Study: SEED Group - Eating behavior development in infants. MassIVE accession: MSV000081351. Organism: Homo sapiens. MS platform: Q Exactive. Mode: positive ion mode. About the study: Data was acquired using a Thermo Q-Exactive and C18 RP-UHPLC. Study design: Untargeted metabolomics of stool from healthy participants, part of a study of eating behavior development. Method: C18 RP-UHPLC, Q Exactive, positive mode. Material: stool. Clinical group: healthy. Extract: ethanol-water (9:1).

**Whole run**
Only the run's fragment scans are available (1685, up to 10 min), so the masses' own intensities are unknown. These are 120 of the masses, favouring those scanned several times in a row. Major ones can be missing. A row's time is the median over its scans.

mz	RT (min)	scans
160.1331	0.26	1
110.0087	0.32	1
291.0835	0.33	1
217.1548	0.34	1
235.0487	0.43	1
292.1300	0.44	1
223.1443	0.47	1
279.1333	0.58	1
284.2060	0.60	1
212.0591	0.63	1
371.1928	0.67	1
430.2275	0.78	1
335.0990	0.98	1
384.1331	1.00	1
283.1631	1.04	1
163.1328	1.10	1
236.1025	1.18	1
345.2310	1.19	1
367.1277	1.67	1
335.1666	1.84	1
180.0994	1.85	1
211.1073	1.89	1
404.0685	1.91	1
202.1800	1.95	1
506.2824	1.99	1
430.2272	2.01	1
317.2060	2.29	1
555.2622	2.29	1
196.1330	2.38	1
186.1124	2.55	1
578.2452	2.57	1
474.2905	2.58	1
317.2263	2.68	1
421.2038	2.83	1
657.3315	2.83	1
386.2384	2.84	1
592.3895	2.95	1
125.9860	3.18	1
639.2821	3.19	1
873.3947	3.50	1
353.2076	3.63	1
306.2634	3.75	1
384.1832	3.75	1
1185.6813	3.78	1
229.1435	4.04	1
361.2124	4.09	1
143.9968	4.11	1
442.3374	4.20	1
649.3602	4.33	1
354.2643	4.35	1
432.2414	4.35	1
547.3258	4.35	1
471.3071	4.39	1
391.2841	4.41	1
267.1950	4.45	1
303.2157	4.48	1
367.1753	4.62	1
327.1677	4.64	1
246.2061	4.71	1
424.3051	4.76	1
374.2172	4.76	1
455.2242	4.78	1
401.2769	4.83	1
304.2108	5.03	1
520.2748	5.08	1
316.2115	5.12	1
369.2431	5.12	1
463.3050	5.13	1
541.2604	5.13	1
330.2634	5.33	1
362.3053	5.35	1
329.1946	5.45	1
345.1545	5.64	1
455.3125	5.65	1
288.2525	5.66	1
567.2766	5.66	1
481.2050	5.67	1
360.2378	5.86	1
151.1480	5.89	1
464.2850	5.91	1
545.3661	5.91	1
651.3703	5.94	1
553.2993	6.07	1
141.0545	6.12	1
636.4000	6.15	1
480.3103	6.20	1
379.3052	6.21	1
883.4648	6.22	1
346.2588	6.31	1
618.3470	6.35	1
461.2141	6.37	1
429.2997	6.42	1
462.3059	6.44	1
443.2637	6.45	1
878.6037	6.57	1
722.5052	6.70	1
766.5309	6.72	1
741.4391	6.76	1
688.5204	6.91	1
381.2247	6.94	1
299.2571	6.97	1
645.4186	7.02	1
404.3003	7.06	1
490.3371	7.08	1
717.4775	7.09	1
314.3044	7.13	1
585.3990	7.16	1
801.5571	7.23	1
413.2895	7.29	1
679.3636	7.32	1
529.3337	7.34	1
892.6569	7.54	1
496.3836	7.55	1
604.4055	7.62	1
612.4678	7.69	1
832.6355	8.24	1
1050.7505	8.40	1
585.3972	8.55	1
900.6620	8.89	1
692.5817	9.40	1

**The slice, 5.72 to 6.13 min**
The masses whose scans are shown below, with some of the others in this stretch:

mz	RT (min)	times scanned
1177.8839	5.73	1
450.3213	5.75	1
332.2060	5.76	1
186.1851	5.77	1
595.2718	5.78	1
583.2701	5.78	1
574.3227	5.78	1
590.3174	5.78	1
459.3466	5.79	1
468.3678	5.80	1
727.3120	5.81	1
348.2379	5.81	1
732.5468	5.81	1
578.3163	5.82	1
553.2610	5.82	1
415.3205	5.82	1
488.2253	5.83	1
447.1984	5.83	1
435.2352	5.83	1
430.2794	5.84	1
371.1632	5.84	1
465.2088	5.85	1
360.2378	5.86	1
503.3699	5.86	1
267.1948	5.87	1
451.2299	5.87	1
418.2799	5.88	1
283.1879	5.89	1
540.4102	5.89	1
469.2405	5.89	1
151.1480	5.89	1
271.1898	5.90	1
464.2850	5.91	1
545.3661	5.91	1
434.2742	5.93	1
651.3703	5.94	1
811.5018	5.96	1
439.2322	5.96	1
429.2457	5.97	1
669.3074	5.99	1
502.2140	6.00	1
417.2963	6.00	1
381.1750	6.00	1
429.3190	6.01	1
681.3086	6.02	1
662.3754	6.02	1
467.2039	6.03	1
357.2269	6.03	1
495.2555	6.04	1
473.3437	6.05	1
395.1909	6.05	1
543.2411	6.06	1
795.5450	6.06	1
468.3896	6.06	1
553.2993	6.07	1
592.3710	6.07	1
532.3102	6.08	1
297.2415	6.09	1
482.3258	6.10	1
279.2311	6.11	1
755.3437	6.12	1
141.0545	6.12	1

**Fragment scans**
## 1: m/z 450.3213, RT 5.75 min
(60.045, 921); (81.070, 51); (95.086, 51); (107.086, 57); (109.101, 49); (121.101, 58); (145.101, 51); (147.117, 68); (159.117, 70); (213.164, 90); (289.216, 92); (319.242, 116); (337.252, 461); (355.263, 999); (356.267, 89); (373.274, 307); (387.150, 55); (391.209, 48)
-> Tentative composition C26H44NO5+. Class: Steroids and steroid derivatives.
Assigned peaks: 81.070 C6H9+ | 95.086 C7H11+ | 107.086 C8H11+ | 109.101 C8H13+ | 121.101 C9H13+ | 145.101 C11H13+ | 147.117 C11H15+ | 159.117 C12H15+ | 213.164 C16H21+ | 289.216 C19H29O2+ | 319.242 C24H31+ | 337.252 C24H33O+ | 355.263 C24H35O2+ | 373.274 C24H37O3+ (loss of C2H7NO2)

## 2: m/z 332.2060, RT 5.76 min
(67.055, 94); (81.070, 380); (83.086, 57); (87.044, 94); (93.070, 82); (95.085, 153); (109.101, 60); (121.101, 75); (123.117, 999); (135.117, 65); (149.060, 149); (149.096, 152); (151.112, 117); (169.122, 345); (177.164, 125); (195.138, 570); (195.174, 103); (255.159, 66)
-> C16H30NO6+; most likely C16H26O6 as [M+NH4]+. No structure assigned.
Assigned peaks: 67.055 C5H7+ | 81.070 C6H9+ | 83.086 C6H11+ | 87.044 C4H7O2+ | 93.070 C7H9+ | 95.085 C7H11+ | 109.101 C8H13+ | 121.101 C9H13+ | 123.117 C9H15+ | 135.117 C10H15+ | 149.060 C9H9O2+ | 149.096 C10H13O+ | 151.112 C10H15O+ | 169.122 C10H17O2+ | 177.164 C13H21+ | 195.138 C12H19O2+ | 195.174 C13H23O+ | 255.159 C14H23O4+ (loss of C2H7NO2)

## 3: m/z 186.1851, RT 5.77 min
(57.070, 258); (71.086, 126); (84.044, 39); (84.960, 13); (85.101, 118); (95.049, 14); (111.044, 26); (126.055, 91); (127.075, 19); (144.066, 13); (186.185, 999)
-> Ion formula C11H24NO+; adduct and structure open.
Assigned peaks: 57.070 C4H9+ | 71.086 C5H11+ | 85.101 C6H13+ | 186.185 C11H24NO+ (precursor)

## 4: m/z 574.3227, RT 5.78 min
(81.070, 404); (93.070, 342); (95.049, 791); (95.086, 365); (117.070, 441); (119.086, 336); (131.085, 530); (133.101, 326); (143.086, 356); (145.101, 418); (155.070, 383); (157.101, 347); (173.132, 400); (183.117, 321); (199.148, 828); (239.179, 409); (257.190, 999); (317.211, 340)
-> C28H48NO11+; most likely C28H44O11 as [M+NH4]+. No structure assigned.
Assigned peaks: 81.070 C6H9+ | 93.070 C7H9+ | 95.049 C6H7O+ | 95.086 C7H11+ | 117.070 C9H9+ | 119.086 C9H11+ | 131.085 C10H11+ | 133.101 C10H13+ | 143.086 C11H11+ | 145.101 C11H13+ | 155.070 C8H11O3+ | 157.101 C12H13+ | 173.132 C13H17+ | 183.117 C14H15+ | 199.148 C15H19+ | 239.179 C18H23+ | 257.190 C18H25O+ | 317.211 C20H29O3+

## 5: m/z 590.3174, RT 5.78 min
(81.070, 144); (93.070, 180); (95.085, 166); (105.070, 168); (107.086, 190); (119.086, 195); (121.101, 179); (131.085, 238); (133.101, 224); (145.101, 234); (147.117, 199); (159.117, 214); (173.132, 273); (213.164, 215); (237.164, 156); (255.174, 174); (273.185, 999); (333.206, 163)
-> C28H48NO12+; most likely C28H44O12 as [M+NH4]+. No structure assigned.
Assigned peaks: 81.070 C6H9+ | 93.070 C7H9+ | 95.085 C7H11+ | 105.070 C8H9+ | 107.086 C8H11+ | 119.086 C9H11+ | 121.101 C9H13+ | 131.085 C10H11+ | 133.101 C10H13+ | 145.101 C11H13+ | 147.117 C11H15+ | 159.117 C12H15+ | 173.132 C13H17+ | 213.164 C16H21+ | 237.164 C18H21+ | 255.174 C18H23O+ | 273.185 C18H25O2+ | 333.206 C20H29O4+

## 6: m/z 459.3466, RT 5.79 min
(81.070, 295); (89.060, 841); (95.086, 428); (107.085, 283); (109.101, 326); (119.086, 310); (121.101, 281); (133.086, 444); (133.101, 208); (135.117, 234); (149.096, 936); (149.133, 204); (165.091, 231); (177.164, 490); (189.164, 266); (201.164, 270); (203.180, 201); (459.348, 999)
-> C29H47O4+; most likely C29H46O4 as [M+H]+. No structure assigned.
Assigned peaks: 81.070 C6H9+ | 95.086 C7H11+ | 107.085 C8H11+ | 109.101 C8H13+ | 119.086 C9H11+ | 121.101 C9H13+ | 133.101 C10H13+ | 135.117 C10H15+ | 149.096 C10H13O+ | 149.133 C11H17+ | 165.091 C10H13O2+ | 177.164 C13H21+ | 189.164 C14H21+ | 201.164 C15H21+ | 203.180 C15H23+ | 459.348 C29H47O4+ (precursor)

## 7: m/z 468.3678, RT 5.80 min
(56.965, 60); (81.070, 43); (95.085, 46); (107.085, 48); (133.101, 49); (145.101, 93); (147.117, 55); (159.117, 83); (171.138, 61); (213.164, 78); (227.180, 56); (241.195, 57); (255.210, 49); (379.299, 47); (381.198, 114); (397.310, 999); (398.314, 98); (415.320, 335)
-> [M+NH4]+ of trihydroxycholestanoic acid (C27H46O5); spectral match. CC(CCCC(C)C1CCC2C3C(O)CC4CC(O)CCC4(C)C3CC(O)C12C)C(=O)O.
Assigned peaks: 81.070 C6H9+ | 95.085 C7H11+ | 107.085 C8H11+ | 133.101 C10H13+ | 145.101 C11H13+ | 147.117 C11H15+ | 159.117 C12H15+ | 213.164 C16H21+ | 227.180 C17H23+ | 241.195 C18H25+ | 255.210 C19H27+ | 379.299 C27H39O+ | 397.310 C27H41O2+ | 415.320 C27H43O3+ (loss of 2 H2O + NH3)

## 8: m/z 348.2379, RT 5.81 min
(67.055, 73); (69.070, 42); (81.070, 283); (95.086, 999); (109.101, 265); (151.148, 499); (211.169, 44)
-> C17H34NO6+; most likely C17H30O6 as [M+NH4]+. No structure assigned.
Assigned peaks: 67.055 C5H7+ | 69.070 C5H9+ | 81.070 C6H9+ | 95.086 C7H11+ | 109.101 C8H13+ | 151.148 C11H19+ | 211.169 C13H23O2+
Possible structures for C17H30O6 [M+NH4]+ (probability): 11% (3,7-diacetyloxy-2,8-dimethylnonan-5-yl) acetate, CC(=O)OC(CC(OC(C)=O)C(C)C)CC(OC(C)=O)C(C)C | 4% 2,2-bis(acetyloxymethyl)nonyl acetate, CCCCCCCC(COC(C)=O)(COC(C)=O)COC(C)=O | 85% none of these

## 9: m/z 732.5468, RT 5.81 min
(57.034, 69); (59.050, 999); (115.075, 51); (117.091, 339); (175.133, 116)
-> [M+NH4]+ of C36H74O13: PPG (12), CC(O)COC(C)COC(C)COC(C)COC(C)COC(C)COC(C)COC(C)COC(C)COC(C)COC(C)COC(C)CO. Class: Organooxygen compounds.
Assigned peaks: 57.034 C3H5O+ | 59.050 C3H7O+ | 115.075 C6H11O2+ | 117.091 C6H13O2+ | 175.133 C9H19O3+
Possible structures for C36H74O13 [M+NH4]+ (probability): 95% PPG (12), CC(O)COC(C)COC(C)COC(C)COC(C)COC(C)COC(C)COC(C)COC(C)COC(C)COC(C)COC(C)CO | 5% none of these

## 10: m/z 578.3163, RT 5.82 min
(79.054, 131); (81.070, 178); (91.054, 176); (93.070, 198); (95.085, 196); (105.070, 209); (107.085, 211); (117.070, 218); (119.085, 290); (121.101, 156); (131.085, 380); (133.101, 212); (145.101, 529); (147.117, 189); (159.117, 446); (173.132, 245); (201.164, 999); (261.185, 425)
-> C27H48NO12+; most likely C27H44O12 as [M+NH4]+. No structure assigned.
Assigned peaks: 79.054 C6H7+ | 81.070 C6H9+ | 91.054 C7H7+ | 93.070 C7H9+ | 95.085 C7H11+ | 105.070 C8H9+ | 107.085 C8H11+ | 117.070 C9H9+ | 119.085 C9H11+ | 121.101 C9H13+ | 131.085 C10H11+ | 133.101 C10H13+ | 145.101 C11H13+ | 147.117 C11H15+ | 159.117 C12H15+ | 173.132 C13H17+ | 201.164 C15H21+ | 261.185 C17H25O2+

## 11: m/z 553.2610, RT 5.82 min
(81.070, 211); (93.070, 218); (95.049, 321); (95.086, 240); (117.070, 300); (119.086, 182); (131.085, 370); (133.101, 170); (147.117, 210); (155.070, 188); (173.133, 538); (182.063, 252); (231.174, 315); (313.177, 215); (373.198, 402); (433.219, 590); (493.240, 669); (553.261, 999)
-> C26H42NaO11+; most likely C26H42O11 as [M+Na]+. No structure assigned.
Assigned peaks: 81.070 C6H9+ | 93.070 C7H9+ | 95.049 C6H7O+ | 95.086 C7H11+ | 117.070 C9H9+ | 119.086 C9H11+ | 131.085 C10H11+ | 133.101 C10H13+ | 147.117 C11H15+ | 155.070 C8H11O3+ | 173.133 C13H17+ | 231.174 C16H23O+ | 313.177 C18H26NaO3+ | 373.198 C20H30NaO5+ | 433.219 C22H34NaO7+ | 493.240 C24H38NaO9+ (loss of C2H4O2) | 553.261 C26H42NaO11+ (precursor)

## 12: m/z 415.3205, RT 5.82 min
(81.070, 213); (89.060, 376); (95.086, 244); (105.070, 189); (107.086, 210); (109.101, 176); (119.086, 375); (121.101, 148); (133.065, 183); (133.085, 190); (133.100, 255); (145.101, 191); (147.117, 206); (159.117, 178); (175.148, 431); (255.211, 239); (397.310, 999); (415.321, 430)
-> Appears at about the same time as scan 7, and together they fit one molecule, C27H46O5, as [M+NH4]+ there and [M+H-2H2O]+ here. The ion is then C27H43O3+.
Assigned peaks: 81.070 C6H9+ | 95.086 C7H11+ | 105.070 C8H9+ | 107.086 C8H11+ | 109.101 C8H13+ | 119.086 C9H11+ | 121.101 C9H13+ | 133.065 C9H9O+ | 133.100 C10H13+ | 145.101 C11H13+ | 147.117 C11H15+ | 159.117 C12H15+ | 175.148 C13H19+ | 255.211 C19H27+ | 397.310 C27H41O2+ (loss of H2O) | 415.321 C27H43O3+ (precursor)

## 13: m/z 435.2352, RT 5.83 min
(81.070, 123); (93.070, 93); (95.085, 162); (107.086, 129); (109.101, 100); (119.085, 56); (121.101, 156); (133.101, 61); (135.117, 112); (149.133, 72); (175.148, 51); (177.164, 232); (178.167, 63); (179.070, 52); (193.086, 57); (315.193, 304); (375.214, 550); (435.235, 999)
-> C22H36NaO7+; most likely C22H36O7 as [M+Na]+. No structure assigned.
Assigned peaks: 81.070 C6H9+ | 93.070 C7H9+ | 95.085 C7H11+ | 107.086 C8H11+ | 109.101 C8H13+ | 119.085 C9H11+ | 121.101 C9H13+ | 133.101 C10H13+ | 135.117 C10H15+ | 149.133 C11H17+ | 175.148 C13H19+ | 177.164 C13H21+ | 179.070 C10H11O3+ | 193.086 C11H13O3+ | 315.193 C18H28NaO3+ | 375.214 C20H32NaO5+ (loss of C2H4O2) | 435.235 C22H36NaO7+ (precursor)

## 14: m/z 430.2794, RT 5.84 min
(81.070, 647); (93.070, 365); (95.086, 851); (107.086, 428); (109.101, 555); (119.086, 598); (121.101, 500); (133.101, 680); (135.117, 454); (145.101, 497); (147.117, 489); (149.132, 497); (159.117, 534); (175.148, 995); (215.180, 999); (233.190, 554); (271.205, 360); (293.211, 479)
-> Elutes with scan 13, and the two masses fit one molecule, C22H36O7, as [M+Na]+ there and [M+NH4]+ here. The ion is then C22H40NO7+.
Assigned peaks: 81.070 C6H9+ | 93.070 C7H9+ | 95.086 C7H11+ | 107.086 C8H11+ | 109.101 C8H13+ | 119.086 C9H11+ | 121.101 C9H13+ | 133.101 C10H13+ | 135.117 C10H15+ | 145.101 C11H13+ | 147.117 C11H15+ | 149.132 C11H17+ | 159.117 C12H15+ | 175.148 C13H19+ | 215.180 C16H23+ | 233.190 C16H25O+ | 271.205 C19H27O+ | 293.211 C18H29O3+

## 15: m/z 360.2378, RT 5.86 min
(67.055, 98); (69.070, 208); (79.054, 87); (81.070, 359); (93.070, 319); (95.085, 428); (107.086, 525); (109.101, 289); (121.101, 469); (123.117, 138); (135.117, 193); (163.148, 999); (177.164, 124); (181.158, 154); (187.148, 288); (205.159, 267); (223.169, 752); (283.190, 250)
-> Ion formula C18H34NO6+; adduct and structure open.
Assigned peaks: 67.055 C5H7+ | 69.070 C5H9+ | 79.054 C6H7+ | 81.070 C6H9+ | 93.070 C7H9+ | 95.085 C7H11+ | 107.086 C8H11+ | 109.101 C8H13+ | 121.101 C9H13+ | 123.117 C9H15+ | 135.117 C10H15+ | 163.148 C12H19+ | 177.164 C13H21+ | 181.158 C12H21O+ | 187.148 C14H19+ | 223.169 C14H23O2+ | 283.190 C16H27O4+ (loss of C2H7NO2)

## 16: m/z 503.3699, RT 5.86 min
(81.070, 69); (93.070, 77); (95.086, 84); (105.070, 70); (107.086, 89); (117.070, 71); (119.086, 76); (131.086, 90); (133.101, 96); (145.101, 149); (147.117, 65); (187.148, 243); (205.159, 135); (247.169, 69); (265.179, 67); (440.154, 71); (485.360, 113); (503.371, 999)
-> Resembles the [M+H]+ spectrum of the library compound (CC(C(O)C=CC(C)(C)O)C1CCC2(C)C3C(=O)C=C4C(CCC(O)C4(C)C)C3(C)CCC12C, m/z 473.3625); the precursor differs by +CH2O. Formula C31H50O5, [M+H]+. The scaffold is a hypothesis.
Assigned peaks: 81.070 C6H9+ | 93.070 C7H9+ | 95.086 C7H11+ | 105.070 C8H9+ | 107.086 C8H11+ | 117.070 C9H9+ | 119.086 C9H11+ | 131.086 C10H11+ | 133.101 C10H13+ | 145.101 C11H13+ | 147.117 C11H15+ | 187.148 C14H19+ | 205.159 C14H21O+ | 503.371 C31H51O5+ (precursor)

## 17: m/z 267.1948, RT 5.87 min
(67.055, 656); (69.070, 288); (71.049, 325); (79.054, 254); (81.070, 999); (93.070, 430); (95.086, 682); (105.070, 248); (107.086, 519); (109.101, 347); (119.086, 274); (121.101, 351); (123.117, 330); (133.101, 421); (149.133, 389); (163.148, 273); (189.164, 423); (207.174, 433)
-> Ion formula C16H27O3+; adduct and structure open.
Assigned peaks: 67.055 C5H7+ | 69.070 C5H9+ | 71.049 C4H7O+ | 79.054 C6H7+ | 81.070 C6H9+ | 93.070 C7H9+ | 95.086 C7H11+ | 105.070 C8H9+ | 107.086 C8H11+ | 109.101 C8H13+ | 119.086 C9H11+ | 121.101 C9H13+ | 123.117 C9H15+ | 133.101 C10H13+ | 149.133 C11H17+ | 163.148 C12H19+ | 189.164 C14H21+ (loss of C2H6O3) | 207.174 C14H23O+ (loss of C2H4O2)

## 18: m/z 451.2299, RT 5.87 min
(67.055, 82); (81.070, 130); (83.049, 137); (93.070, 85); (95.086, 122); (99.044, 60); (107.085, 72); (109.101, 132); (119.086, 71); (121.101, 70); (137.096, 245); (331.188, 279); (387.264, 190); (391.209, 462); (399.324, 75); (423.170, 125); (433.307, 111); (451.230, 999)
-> C22H36NaO8+; most likely C22H36O8 as [M+Na]+. No structure assigned.
Assigned peaks: 67.055 C5H7+ | 81.070 C6H9+ | 83.049 C5H7O+ | 93.070 C7H9+ | 95.086 C7H11+ | 99.044 C5H7O2+ | 107.085 C8H11+ | 109.101 C8H13+ | 119.086 C9H11+ | 121.101 C9H13+ | 137.096 C9H13O+ | 331.188 C18H28NaO4+ | 391.209 C20H32NaO6+ (loss of C2H4O2) | 451.230 C22H36NaO8+ (precursor)

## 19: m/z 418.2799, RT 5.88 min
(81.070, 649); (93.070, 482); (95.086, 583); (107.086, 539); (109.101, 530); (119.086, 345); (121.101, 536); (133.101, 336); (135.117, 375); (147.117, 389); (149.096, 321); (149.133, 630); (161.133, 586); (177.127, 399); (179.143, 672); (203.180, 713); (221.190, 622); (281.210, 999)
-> C21H40NO7+; most likely C21H36O7 as [M+NH4]+. No structure assigned.
Assigned peaks: 81.070 C6H9+ | 93.070 C7H9+ | 95.086 C7H11+ | 107.086 C8H11+ | 109.101 C8H13+ | 119.086 C9H11+ | 121.101 C9H13+ | 133.101 C10H13+ | 135.117 C10H15+ | 147.117 C11H15+ | 149.096 C10H13O+ | 149.133 C11H17+ | 161.133 C12H17+ | 177.127 C12H17O+ | 179.143 C12H19O+ | 203.180 C15H23+ | 221.190 C15H25O+ | 281.210 C17H29O3+

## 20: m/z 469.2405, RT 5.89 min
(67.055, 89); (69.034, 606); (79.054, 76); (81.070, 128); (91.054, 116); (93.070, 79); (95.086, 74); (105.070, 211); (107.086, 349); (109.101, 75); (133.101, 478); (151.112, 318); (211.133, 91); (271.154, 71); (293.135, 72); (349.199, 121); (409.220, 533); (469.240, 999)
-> C22H38NaO9+; most likely C22H38O9 as [M+Na]+. No structure assigned.
Assigned peaks: 67.055 C5H7+ | 69.034 C4H5O+ | 79.054 C6H7+ | 81.070 C6H9+ | 91.054 C7H7+ | 93.070 C7H9+ | 95.086 C7H11+ | 105.070 C8H9+ | 107.086 C8H11+ | 109.101 C8H13+ | 133.101 C10H13+ | 151.112 C10H15O+ | 211.133 C12H19O3+ | 271.154 C14H23O5+ | 293.135 C14H22NaO5+ | 349.199 C18H30NaO5+ | 409.220 C20H34NaO7+ (loss of C2H4O2) | 469.240 C22H38NaO9+ (precursor)

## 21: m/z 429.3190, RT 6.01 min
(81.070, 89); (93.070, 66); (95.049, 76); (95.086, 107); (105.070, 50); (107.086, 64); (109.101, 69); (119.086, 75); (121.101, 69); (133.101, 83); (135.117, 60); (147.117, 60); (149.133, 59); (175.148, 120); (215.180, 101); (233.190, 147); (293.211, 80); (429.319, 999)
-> Best formula C24H44O6 as [M+H]+; not identified further.
Assigned peaks: 81.070 C6H9+ | 93.070 C7H9+ | 95.049 C6H7O+ | 95.086 C7H11+ | 105.070 C8H9+ | 107.086 C8H11+ | 109.101 C8H13+ | 119.086 C9H11+ | 121.101 C9H13+ | 133.101 C10H13+ | 135.117 C10H15+ | 147.117 C11H15+ | 149.133 C11H17+ | 175.148 C13H19+ | 215.180 C16H23+ | 233.190 C16H25O+ | 429.319 C24H45O6+ (precursor)

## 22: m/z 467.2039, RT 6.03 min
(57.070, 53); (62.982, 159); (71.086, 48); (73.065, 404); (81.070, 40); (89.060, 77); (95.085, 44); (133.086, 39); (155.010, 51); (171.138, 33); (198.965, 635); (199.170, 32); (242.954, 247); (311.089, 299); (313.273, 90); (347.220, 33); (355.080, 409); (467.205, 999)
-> Low-mass fragments fit 133.086 C6H13O3+, 95.085 C7H11+, 89.060 C4H9O2+, 81.070 C6H9+, 73.065 C4H9O+, 71.086 C5H11+, 57.070 C4H9+. Candidate ion formulas, none certain: C20H36O10P+ 0.32.

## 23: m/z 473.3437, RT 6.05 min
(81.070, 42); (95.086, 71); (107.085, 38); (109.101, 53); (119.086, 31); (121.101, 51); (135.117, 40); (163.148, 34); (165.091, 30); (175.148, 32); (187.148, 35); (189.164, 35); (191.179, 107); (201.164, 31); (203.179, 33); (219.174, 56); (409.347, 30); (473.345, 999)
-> Tentatively Hexaethylene glycol monododecyl ether, CCCCCCCCCCCCOCCOCCOCCOCCOCCOCCO or a related isomer (C24H50O7, [M+Na]+). This ion alone may not settle the call.
Assigned peaks: 81.070 C6H9+ | 95.086 C7H11+ | 107.085 C8H11+ | 109.101 C8H13+ | 119.086 C9H11+ | 121.101 C9H13+ | 135.117 C10H15+ | 163.148 C12H19+ | 165.091 C10H13O2+ | 175.148 C13H19+ | 187.148 C14H19+ | 189.164 C14H21+ | 191.179 C14H23+ | 201.164 C15H21+ | 203.179 C15H23+ | 219.174 C15H23O+ | 473.345 C24H50NaO7+ (precursor)

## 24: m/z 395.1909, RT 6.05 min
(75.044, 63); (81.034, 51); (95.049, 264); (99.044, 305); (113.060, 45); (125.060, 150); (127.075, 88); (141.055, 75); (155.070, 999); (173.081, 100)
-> C17H31O10+; most likely C17H30O10 as [M+H]+. No structure assigned.
Assigned peaks: 75.044 C3H7O2+ | 81.034 C5H5O+ | 95.049 C6H7O+ | 99.044 C5H7O2+ | 113.060 C6H9O2+ | 125.060 C7H9O2+ | 127.075 C7H11O2+ | 141.055 C7H9O3+ | 155.070 C8H11O3+ | 173.081 C8H13O4+
Possible structures for C17H30O10 [M+H]+ (probability): 10% COCC1OC(OC2C3COC(O3)C(OC)C2OC)C(OC)C(OC)C1O (in silico) | 3% COCC1OC(OC2C3COC(O3)C(O)C2OC)C(OC)C(OC)C1OC (in silico) | 3% COCC1OC(OC2C=C(OC)C(O)OC2CO)C(OC)C(OC)C1OC | 3% COCC1OC(OC2C3COC(O3)C(OC)C2OC)C(O)C(OC)C1OC (in silico) | 81% none of these

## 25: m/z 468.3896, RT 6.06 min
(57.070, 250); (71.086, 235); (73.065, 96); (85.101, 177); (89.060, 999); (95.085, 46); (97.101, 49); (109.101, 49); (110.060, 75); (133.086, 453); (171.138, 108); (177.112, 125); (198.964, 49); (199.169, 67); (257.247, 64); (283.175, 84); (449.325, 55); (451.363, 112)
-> Elutes with scan 23, and together they fit one molecule, C24H50O7, as [M+Na]+ there and [M+NH4]+ here. Tentatively Hexaethylene glycol monododecyl ether, CCCCCCCCCCCCOCCOCCOCCOCCOCCOCCO or a related isomer (C24H50O7, [M+NH4]+). Class: Organooxygen compounds.
Assigned peaks: 57.070 C4H9+ | 71.086 C5H11+ | 73.065 C4H9O+ | 85.101 C6H13+ | 95.085 C7H11+ | 97.101 C7H13+ | 109.101 C8H13+ | 171.138 C10H19O2+ | 199.169 C12H23O2+ | 257.247 C16H33O2+ | 283.175 C12H27O7+ | 451.363 C24H51O7+ (loss of NH3)

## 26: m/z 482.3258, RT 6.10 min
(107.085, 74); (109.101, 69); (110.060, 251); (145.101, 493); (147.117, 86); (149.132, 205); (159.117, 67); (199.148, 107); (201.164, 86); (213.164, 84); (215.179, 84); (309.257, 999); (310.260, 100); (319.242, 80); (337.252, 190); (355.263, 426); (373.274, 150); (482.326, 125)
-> C30H44NO4+; most likely C30H43NO4 as [M+H]+. No structure assigned. Class: Steroids and steroid derivatives.
Assigned peaks: 107.085 C8H11+ | 109.101 C8H13+ | 110.060 C6H8NO+ | 145.101 C11H13+ | 147.117 C11H15+ | 149.132 C11H17+ | 159.117 C12H15+ | 199.148 C15H19+ | 201.164 C15H21+ | 213.164 C16H21+ | 215.179 C16H23+ | 309.257 C23H33+ | 319.242 C24H31+ | 337.252 C24H33O+ | 355.263 C24H35O2+ | 373.274 C24H37O3+ | 482.326 C30H44NO4+ (precursor)
Possible structures for C30H43NO4 [M+H]+ (probability): 7% CC(CCC(=O)Nc1ccccc1O)C1CCC2C3CCC4CC(O)CCC4(C)C3CC(=O)C12C (in silico) | 6% CC(CCC(=O)Nc1ccc(O)cc1)C1CCC2C3CCC4CC(O)CCC4(C)C3CC(=O)C12C (in silico) | 87% none of these

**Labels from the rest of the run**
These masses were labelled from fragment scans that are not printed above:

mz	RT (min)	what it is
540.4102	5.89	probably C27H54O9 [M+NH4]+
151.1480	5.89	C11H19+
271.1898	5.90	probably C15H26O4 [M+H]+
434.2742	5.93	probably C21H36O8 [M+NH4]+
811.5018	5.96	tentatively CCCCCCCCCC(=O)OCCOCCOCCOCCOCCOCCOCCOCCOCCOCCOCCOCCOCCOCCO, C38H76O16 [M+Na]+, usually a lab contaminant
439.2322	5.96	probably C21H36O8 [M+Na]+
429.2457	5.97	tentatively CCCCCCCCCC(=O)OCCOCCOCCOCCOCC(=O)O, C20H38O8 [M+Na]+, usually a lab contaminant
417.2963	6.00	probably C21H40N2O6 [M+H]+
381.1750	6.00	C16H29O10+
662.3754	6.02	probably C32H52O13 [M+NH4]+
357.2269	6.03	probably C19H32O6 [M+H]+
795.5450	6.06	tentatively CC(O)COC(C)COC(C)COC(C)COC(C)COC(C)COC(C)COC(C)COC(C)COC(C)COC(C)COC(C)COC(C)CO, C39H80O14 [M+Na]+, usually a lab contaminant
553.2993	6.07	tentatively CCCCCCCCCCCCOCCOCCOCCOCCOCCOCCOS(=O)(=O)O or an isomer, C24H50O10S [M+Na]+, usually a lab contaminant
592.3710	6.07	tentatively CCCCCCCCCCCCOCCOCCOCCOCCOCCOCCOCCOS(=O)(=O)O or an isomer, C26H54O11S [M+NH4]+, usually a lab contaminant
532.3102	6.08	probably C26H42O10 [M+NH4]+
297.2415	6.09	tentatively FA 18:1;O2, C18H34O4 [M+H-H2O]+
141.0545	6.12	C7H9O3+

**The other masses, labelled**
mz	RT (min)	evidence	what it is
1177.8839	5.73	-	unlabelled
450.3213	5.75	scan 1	tentatively C26H44NO5+
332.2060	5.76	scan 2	probably C16H26O6 [M+NH4]+
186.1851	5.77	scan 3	C11H24NO+
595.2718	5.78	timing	probably [M+Na]+ of the molecule that gives 590.3174 (C28H44O12)
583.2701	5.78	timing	probably [M+Na]+ of the molecule that gives 578.3163 (C27H44O12)
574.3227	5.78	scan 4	probably C28H44O11 [M+NH4]+
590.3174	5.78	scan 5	probably C28H44O12 [M+NH4]+
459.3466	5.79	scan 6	probably C29H46O4 [M+H]+
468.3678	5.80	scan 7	putatively trihydroxycholestanoic acid, C27H46O5 [M+NH4]+
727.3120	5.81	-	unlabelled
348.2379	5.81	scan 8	probably C17H30O6 [M+NH4]+
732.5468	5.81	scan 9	PPG (12), C36H74O13 [M+NH4]+, usually a lab contaminant
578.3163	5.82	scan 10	probably C27H44O12 [M+NH4]+
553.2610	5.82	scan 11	probably C26H42O11 [M+Na]+
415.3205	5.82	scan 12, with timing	probably [M+H-2H2O]+ of the molecule that gives 468.3678 (putatively trihydroxycholestanoic acid)
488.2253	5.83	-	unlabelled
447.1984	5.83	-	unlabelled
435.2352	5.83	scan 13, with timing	probably [M+Na]+ of the molecule that gives 430.2794 (C22H36O7)
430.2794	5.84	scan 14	probably C22H36O7 [M+NH4]+
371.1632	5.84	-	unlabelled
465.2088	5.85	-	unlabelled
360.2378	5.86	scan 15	C18H34NO6+
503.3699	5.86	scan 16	probably C31H50O5 [M+H]+
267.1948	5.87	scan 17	C16H27O3+
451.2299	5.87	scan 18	probably C22H36O8 [M+Na]+
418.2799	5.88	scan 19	probably C21H36O7 [M+NH4]+
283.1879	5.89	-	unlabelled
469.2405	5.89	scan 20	probably C22H38O9 [M+Na]+
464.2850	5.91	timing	probably [M+NH4]+ of the molecule that gives 469.2405 (C22H38O9)
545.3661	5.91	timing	probably [M+Na]+ of the molecule that gives 540.4102 (C27H54O9)
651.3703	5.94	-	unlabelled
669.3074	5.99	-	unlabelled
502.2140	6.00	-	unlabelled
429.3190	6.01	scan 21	probably C24H44O6 [M+H]+
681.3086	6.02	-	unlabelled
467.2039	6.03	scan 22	unlabelled
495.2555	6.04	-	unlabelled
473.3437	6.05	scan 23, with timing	probably [M+Na]+ of the molecule that gives 468.3896 (tentatively Hexaethylene glycol monododecyl ether or an isomer), usually a lab contaminant
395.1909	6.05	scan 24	probably C17H30O10 [M+H]+
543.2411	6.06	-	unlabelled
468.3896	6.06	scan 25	tentatively Hexaethylene glycol monododecyl ether or an isomer, C24H50O7 [M+NH4]+, usually a lab contaminant
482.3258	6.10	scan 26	probably C30H43NO4 [M+H]+
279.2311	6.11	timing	probably [M+H-2H2O]+ of the molecule that gives 297.2415 (tentatively FA 18:1;O2)
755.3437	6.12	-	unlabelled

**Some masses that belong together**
- At 5.78 min, 2 masses probably come from one molecule, C28H44O12: 590.3174 [M+NH4]+ and 595.2718 [M+Na]+.
- At 5.80 min, 2 masses probably come from one molecule, putatively trihydroxycholestanoic acid (C27H46O5): 468.3678 [M+NH4]+ and 415.3205 [M+H-2H2O]+.
- At 5.82 min, 2 masses probably come from one molecule, C27H44O12: 578.3163 [M+NH4]+ and 583.2701 [M+Na]+.
- At 5.84 min, 2 masses probably come from one molecule, C22H36O7: 430.2794 [M+NH4]+ and 435.2352 [M+Na]+.
- At 5.89 min, 2 masses probably come from one molecule, C27H54O9: 540.4102 [M+NH4]+ and 545.3661 [M+Na]+.
- At 5.89 min, 2 masses probably come from one molecule, C22H38O9: 469.2405 [M+Na]+ and 464.2850 [M+NH4]+.
- At 6.06 min, 2 masses probably come from one molecule, tentatively Hexaethylene glycol monododecyl ether or an isomer (C24H50O7), usually a lab contaminant: 468.3896 [M+NH4]+ and 473.3437 [M+Na]+.
- At 6.09 min, 2 masses probably come from one molecule, tentatively FA 18:1;O2 (C18H34O4): 297.2415 [M+H-H2O]+ and 279.2311 [M+H-2H2O]+.